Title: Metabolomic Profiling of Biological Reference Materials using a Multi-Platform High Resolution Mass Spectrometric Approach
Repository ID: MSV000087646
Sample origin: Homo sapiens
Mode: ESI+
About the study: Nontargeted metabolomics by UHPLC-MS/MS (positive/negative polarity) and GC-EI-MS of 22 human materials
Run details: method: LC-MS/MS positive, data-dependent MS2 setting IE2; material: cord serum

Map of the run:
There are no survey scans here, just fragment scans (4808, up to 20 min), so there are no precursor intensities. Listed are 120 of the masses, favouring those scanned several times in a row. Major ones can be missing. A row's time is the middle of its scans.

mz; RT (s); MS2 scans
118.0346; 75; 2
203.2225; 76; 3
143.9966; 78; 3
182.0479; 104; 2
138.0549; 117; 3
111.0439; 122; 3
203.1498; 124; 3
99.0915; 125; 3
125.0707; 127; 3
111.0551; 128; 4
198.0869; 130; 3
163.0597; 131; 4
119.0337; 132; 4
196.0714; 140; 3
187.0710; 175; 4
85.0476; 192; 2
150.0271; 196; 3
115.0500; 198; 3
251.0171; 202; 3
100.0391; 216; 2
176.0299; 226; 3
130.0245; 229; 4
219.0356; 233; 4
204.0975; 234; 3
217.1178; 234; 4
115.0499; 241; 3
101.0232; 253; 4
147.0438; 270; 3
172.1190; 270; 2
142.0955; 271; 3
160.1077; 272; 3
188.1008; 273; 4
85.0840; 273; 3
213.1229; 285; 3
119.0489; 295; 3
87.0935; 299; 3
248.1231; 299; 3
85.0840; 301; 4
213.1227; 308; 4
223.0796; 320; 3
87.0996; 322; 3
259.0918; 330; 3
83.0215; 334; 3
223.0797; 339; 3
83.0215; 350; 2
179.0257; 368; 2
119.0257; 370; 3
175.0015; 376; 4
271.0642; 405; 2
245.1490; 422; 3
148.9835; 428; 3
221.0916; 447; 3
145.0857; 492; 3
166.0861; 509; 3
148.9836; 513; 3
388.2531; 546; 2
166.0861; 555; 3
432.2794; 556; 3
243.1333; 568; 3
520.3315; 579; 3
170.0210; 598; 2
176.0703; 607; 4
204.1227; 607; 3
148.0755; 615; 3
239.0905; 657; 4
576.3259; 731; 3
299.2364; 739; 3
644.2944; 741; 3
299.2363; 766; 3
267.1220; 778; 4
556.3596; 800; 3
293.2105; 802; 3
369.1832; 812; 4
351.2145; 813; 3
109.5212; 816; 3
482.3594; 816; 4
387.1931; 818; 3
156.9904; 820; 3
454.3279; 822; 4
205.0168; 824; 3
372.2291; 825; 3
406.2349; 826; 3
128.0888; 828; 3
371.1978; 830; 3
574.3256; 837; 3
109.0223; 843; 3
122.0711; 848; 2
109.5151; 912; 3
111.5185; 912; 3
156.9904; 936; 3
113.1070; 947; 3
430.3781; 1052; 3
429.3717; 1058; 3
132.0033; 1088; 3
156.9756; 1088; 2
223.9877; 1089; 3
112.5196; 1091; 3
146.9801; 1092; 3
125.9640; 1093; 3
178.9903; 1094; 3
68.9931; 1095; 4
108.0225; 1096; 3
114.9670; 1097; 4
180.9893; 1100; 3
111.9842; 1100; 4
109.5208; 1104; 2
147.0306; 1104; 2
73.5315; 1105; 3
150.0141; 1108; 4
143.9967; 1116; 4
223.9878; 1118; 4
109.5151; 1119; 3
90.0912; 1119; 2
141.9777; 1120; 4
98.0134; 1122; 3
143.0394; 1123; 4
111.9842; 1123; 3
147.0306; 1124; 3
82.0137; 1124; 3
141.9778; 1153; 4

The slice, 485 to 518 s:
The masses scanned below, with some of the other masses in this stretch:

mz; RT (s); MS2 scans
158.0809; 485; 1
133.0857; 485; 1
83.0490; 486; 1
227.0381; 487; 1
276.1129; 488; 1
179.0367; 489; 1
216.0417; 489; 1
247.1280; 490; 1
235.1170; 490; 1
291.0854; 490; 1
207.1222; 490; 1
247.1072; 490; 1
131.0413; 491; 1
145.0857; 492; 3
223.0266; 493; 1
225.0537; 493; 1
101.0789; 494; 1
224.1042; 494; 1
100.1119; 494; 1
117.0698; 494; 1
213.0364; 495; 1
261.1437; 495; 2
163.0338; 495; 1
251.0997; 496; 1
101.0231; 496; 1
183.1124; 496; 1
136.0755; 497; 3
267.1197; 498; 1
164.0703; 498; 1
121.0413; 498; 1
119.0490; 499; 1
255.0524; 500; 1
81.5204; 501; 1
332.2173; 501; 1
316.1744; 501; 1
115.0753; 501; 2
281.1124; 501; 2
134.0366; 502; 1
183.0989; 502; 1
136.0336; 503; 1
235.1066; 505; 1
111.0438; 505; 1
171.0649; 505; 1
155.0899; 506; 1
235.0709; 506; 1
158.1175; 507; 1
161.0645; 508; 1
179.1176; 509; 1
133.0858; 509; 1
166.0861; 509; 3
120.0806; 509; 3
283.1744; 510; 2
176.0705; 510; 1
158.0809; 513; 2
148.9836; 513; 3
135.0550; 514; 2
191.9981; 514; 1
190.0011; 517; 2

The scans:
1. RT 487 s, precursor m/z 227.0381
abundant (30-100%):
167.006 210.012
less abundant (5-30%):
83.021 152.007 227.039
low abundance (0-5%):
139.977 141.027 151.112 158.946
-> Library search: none. Candidate ion formulas, none certain: C5H8N4NaO5+ 0.35. Neutral losses: NH3 to 210.012, C2H5NO2 to 152.007.

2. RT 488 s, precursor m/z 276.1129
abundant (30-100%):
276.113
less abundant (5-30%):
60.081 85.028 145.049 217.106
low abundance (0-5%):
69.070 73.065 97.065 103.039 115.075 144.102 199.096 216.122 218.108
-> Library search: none. No confident formula. Small ions: 97.065 C6H9O+, 73.065 C4H9O+, 69.070 C5H9+, 60.081 C3H10N+.

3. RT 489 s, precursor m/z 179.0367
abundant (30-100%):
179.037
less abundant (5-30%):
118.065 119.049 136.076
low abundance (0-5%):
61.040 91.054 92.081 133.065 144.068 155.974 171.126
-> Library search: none. No confident formula. Small ions: 118.065 C8H8N+, 91.054 C7H7+. Possible markers: 91.054 (benzyl or tropylium).

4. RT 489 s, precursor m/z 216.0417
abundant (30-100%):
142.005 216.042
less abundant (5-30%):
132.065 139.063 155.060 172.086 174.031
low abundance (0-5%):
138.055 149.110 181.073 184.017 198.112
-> Likely formula C9H10ClNO3 ([M+H]+, ion C9H11ClNO3+). Class: Phenols.
Structure candidates for C9H10ClNO3 [M+H]+, most likely first: N-(3-chloro-4-hydroxy-5-methoxyphenyl)acetamide, COc1cc(NC(C)=O)cc(Cl)c1O (in silico), p=5%; COc1cc(NC(C)=O)c(Cl)cc1O (in silico), p=5%; none of these, p=90%
Annotated peaks: 132.065 C5H10NO3+; 138.055 C7H8NO2+; 142.005 C6H5ClNO+; 174.031 C7H9ClNO2+; 216.042 C9H11ClNO3+ (precursor)

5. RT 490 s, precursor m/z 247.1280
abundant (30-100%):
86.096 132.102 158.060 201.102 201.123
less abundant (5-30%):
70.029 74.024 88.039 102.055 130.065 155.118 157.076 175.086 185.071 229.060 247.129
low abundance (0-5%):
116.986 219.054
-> Likely formula C10H18N2O5 ([M+H]+, ion C10H19N2O5+).
Annotated peaks: 70.029 C3H4NO+; 74.024 C2H4NO2+; 86.096 C5H12N+; 88.039 C3H6NO2+; 102.055 C4H8NO2+; 130.065 C9H8N+; 132.102 C6H14NO2+; 155.118 C8H15N2O+; 157.076 C10H9N2+; 158.060 C10H8NO+; 175.086 C10H11N2O+; 201.123 C9H17N2O3+; 247.129 C10H19N2O5+ (precursor)

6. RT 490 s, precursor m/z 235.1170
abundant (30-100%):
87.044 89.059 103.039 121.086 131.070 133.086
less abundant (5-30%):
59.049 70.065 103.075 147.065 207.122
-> Ion C10H19O6+; neutral C10H18O6, RDBE 2; structure open.
Annotated peaks: 59.049 C3H7O+; 87.044 C4H7O2+; 89.059 C4H9O2+; 103.039 C4H7O3+; 103.075 C5H11O2+; 121.086 C5H13O3+; 131.070 C6H11O3+; 133.086 C6H13O3+; 147.065 C6H11O4+; 207.122 C9H19O5+

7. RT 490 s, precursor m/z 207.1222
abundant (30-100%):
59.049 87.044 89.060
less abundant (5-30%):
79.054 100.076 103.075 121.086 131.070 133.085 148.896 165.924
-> Ion formula C9H19O5+; adduct and structure open.
Annotated peaks: 59.049 C3H7O+; 79.054 C6H7+; 87.044 C4H7O2+; 89.060 C4H9O2+; 103.075 C5H11O2+; 121.086 C5H13O3+; 131.070 C6H11O3+; 133.085 C6H13O3+

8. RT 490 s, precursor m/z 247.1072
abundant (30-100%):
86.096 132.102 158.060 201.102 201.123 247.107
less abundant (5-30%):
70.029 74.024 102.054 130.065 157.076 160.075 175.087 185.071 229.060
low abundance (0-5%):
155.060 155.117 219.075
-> Likely formula C13H14N2O3 ([M+H]+, ion C13H15N2O3+). Class: Carboxylic acids and derivatives.
Structure candidates for C13H14N2O3 [M+H]+, most likely first: CC1NC(C(=O)O)CC12C(=O)Nc1ccccc12 (in silico), p=13%; none of these, p=87%
Annotated peaks: 70.029 C3H4NO+; 74.024 C2H4NO2+; 102.054 C4H8NO2+; 130.065 C9H8N+; 155.060 C10H7N2+; 157.076 C10H9N2+; 158.060 C10H8NO+; 160.075 C10H10NO+; 175.087 C10H11N2O+; 185.071 C11H9N2O+; 201.102 C12H13N2O+; 247.107 C13H15N2O3+ (precursor)

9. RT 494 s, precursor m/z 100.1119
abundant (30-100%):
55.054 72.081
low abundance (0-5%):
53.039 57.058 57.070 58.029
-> Likely formula C6H13N ([M+H]+, ion C6H14N+).
Structure candidates for C6H13N [M+H]+, most likely first: Hexamethyleneimine, C1CCCNCC1, p=17%; none of these, p=83%
Annotated peaks: 55.054 C4H7+; 72.081 C4H10N+

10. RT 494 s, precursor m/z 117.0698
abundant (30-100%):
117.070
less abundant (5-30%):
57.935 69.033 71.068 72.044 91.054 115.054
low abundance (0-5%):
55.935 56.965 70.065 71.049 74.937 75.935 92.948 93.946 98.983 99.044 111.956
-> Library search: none. No confident formula. Small ions: 115.054 C9H7+, 91.054 C7H7+. Possible markers: 91.054 (benzyl or tropylium).

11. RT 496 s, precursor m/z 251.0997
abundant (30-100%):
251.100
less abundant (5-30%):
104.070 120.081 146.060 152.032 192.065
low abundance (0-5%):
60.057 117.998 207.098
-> Ion formula C10H16N2NaO4+; adduct and structure open. This ion alone may not settle the call.
Annotated peaks: 104.070 C4H10NO2+; 120.081 C8H10N+; 146.060 C9H8NO+; 152.032 C5H7NNaO3+; 192.065 C10H10NO3+; 251.100 C10H16N2NaO4+ (precursor)

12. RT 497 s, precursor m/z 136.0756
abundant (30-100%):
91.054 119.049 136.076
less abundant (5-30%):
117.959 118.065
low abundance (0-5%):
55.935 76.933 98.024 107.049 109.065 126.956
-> Ion formula C8H10NO+; adduct and structure open.
Annotated peaks: 91.054 C7H7+; 118.065 C8H8N+; 119.049 C8H7O+; 136.076 C8H10NO+ (precursor)

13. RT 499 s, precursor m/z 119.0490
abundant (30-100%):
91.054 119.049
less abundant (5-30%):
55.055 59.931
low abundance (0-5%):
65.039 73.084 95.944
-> Best ion formula, uncertain: C8H7O+.
Annotated peaks: 91.054 C7H7+; 119.049 C8H7O+ (precursor)

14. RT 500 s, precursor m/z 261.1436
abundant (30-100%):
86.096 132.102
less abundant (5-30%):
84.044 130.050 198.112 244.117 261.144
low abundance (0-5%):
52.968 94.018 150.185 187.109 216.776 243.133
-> gamma-Glutamylleucine, C11H20N2O5, [M+H]+, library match (level 2). SMILES CC(C)CC(N=C(O)CCC(N)C(=O)O)C(=O)O A positional isomer or stereoisomer could give the same spectrum.
Annotated peaks: 84.044 C4H6NO+; 86.096 C5H12N+; 130.050 C5H8NO3+; 132.102 C6H14NO2+; 198.112 C10H16NO3+; 243.133 C11H19N2O4+; 244.117 C11H18NO5+; 261.144 C11H21N2O5+ (precursor)

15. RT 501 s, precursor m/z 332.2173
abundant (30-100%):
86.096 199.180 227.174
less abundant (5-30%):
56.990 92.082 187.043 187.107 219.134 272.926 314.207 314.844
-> Likely formula C15H29N3O5 ([M+H]+, ion C15H30N3O5+). Class: Polypeptides.
Annotated peaks: 86.096 C5H12N+; 187.107 C8H15N2O3+; 199.180 C11H23N2O+; 219.134 C9H19N2O4+; 227.174 C12H23N2O2+; 314.207 C15H28N3O4+

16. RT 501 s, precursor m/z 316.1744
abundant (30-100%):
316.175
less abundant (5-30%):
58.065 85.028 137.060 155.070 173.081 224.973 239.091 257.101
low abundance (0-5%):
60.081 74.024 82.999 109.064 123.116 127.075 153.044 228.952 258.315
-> CAR 8:2;O2, C15H25NO6, [M+H]+; acylcarnitine by its class-specific fragments.
Annotated peaks: 58.065 C3H8N+; 60.081 C3H10N+; 74.024 C2H4NO2+; 85.028 C4H5O2+; 109.064 C7H9O+; 123.116 C9H15+; 127.075 C7H11O2+; 137.060 C8H9O2+; 155.070 C8H11O3+; 173.081 C8H13O4+; 239.091 C12H15O5+; 257.101 C12H17O6+; 316.175 C15H26NO6+ (precursor)

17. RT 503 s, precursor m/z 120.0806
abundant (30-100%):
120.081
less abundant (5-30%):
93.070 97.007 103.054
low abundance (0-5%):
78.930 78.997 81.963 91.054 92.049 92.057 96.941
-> Ion formula C8H10N+; adduct and structure open.
Annotated peaks: 91.054 C7H7+; 92.049 C6H6N+; 93.070 C7H9+; 103.054 C8H7+; 120.081 C8H10N+ (precursor)

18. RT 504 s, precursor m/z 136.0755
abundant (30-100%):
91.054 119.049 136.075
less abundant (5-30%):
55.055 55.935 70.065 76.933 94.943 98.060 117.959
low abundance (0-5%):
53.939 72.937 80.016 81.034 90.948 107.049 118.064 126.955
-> Ion formula C8H10NO+; adduct and structure open. Possibly formed in the source.
Annotated peaks: 55.055 C4H7+; 70.065 C4H8N+; 91.054 C7H7+; 98.060 C5H8NO+; 119.049 C8H7O+; 136.075 C8H10NO+ (precursor)

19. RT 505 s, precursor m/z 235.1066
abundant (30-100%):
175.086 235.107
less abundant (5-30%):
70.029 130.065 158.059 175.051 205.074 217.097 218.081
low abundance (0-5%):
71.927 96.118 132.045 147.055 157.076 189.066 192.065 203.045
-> Best ion formula, uncertain: C12H15N2O3+. A better scan would help confirm this.
Annotated peaks: 70.029 C3H4NO+; 130.065 C9H8N+; 157.076 C10H9N2+; 158.059 C10H8NO+; 175.051 C9H7N2O2+; 175.086 C10H11N2O+; 189.066 C10H9N2O2+; 217.097 C12H13N2O2+; 218.081 C12H12NO3+; 235.107 C12H15N2O3+ (precursor)

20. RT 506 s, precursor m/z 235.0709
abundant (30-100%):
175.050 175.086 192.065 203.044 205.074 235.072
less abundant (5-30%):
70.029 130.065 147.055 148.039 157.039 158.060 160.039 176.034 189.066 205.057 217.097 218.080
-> Ion formula C11H11N2O4+; adduct and structure open.
Annotated peaks: 70.029 C3H4NO+; 130.065 C9H8N+; 147.055 C8H7N2O+; 148.039 C8H6NO2+; 157.039 C9H5N2O+; 158.060 C10H8NO+; 160.039 C9H6NO2+; 175.050 C9H7N2O2+; 176.034 C9H6NO3+; 189.066 C10H9N2O2+; 192.065 C10H10NO3+; 203.044 C10H7N2O3+; 235.072 C11H11N2O4+ (precursor)

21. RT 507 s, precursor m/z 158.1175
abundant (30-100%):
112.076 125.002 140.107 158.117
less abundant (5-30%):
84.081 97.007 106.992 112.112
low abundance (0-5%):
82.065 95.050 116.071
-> Likely formula C8H15NO2 ([M+H]+, ion C8H16NO2+).
Structure candidates for C8H15NO2 [M+H]+, most likely first: 1-(3-hydroxypropyl)piperidin-2-one, O=C1CCCCN1CCCO, p=17%; none of these, p=83%
Annotated peaks: 84.081 C5H10N+; 112.076 C6H10NO+; 112.112 C7H14N+; 140.107 C8H14NO+; 158.117 C8H16NO2+ (precursor)

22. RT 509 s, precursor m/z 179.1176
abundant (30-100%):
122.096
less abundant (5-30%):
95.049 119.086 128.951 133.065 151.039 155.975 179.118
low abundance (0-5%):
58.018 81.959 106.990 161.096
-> Ion formula C10H15N2O+; adduct and structure open. Class: Benzene and substituted derivatives.
Annotated peaks: 95.049 C6H7O+; 119.086 C9H11+; 122.096 C8H12N+; 133.065 C9H9O+; 179.118 C10H15N2O+ (precursor)

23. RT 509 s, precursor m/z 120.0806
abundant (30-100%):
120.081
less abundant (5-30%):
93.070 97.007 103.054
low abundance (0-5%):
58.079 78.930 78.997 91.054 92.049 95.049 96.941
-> Ion formula C8H10N+; adduct and structure open.
Annotated peaks: 91.054 C7H7+; 92.049 C6H6N+; 93.070 C7H9+; 103.054 C8H7+; 120.081 C8H10N+ (precursor)

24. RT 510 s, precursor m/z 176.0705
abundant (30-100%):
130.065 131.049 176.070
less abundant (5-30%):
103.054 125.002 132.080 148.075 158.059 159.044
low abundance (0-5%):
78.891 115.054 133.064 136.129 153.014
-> Ion formula C10H10NO2+; adduct and structure open.
Annotated peaks: 103.054 C8H7+; 115.054 C9H7+; 130.065 C9H8N+; 131.049 C9H7O+; 132.080 C9H10N+; 133.064 C9H9O+; 148.075 C9H10NO+; 158.059 C10H8NO+; 159.044 C10H7O2+; 176.070 C10H10NO2+ (precursor)

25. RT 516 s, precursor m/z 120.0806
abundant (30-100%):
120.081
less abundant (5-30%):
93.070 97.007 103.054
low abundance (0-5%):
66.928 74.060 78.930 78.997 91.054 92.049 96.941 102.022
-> Ion formula C8H10N+; adduct and structure open.
Annotated peaks: 91.054 C7H7+; 92.049 C6H6N+; 93.070 C7H9+; 103.054 C8H7+; 120.081 C8H10N+ (precursor)

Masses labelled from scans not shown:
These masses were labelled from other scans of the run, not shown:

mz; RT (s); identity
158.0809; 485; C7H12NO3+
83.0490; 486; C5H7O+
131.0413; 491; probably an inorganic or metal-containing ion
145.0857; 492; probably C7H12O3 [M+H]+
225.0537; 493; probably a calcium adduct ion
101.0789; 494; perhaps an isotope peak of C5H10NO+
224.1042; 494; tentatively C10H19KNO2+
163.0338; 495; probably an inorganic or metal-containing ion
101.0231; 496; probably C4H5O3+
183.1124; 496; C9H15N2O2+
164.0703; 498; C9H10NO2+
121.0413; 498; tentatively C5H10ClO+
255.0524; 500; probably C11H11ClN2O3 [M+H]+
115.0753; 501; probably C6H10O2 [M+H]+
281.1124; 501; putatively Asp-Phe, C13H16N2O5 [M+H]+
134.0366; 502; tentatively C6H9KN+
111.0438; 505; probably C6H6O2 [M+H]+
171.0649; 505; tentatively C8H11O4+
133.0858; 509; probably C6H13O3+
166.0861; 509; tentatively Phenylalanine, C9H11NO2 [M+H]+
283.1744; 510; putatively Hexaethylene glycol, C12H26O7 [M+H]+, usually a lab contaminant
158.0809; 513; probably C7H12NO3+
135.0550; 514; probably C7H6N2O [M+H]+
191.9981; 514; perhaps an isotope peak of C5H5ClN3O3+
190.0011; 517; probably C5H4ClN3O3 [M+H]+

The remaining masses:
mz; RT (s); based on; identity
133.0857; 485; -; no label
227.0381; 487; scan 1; no label
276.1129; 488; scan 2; no label
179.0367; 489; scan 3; no label
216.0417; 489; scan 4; probably C9H10ClNO3 [M+H]+
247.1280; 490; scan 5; probably C10H18N2O5 [M+H]+
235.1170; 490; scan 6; C10H19O6+
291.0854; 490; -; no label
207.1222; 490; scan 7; C9H19O5+
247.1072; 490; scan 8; probably C13H14N2O3 [M+H]+
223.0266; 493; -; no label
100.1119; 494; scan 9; probably C6H13N [M+H]+
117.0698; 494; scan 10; no label
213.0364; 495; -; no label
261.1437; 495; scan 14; putatively gamma-Glutamylleucine or an isomer, C11H20N2O5 [M+H]+
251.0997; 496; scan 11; probably C10H16N2NaO4+
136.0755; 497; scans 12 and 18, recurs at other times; C8H10NO+ (perhaps background, or a peak's tail)
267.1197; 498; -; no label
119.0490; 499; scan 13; tentatively C8H7O+
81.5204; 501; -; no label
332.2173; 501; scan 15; probably C15H29N3O5 [M+H]+
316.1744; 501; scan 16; CAR 8:2;O2, C15H25NO6 [M+H]+
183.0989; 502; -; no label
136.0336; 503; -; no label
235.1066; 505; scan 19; tentatively C12H15N2O3+
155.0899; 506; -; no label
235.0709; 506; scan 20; C11H11N2O4+
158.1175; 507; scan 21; probably C8H15NO2 [M+H]+
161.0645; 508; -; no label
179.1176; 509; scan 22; C10H15N2O+
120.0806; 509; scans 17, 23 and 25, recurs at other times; C8H10N+ (perhaps background, or a peak's tail)
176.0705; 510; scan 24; C10H10NO2+
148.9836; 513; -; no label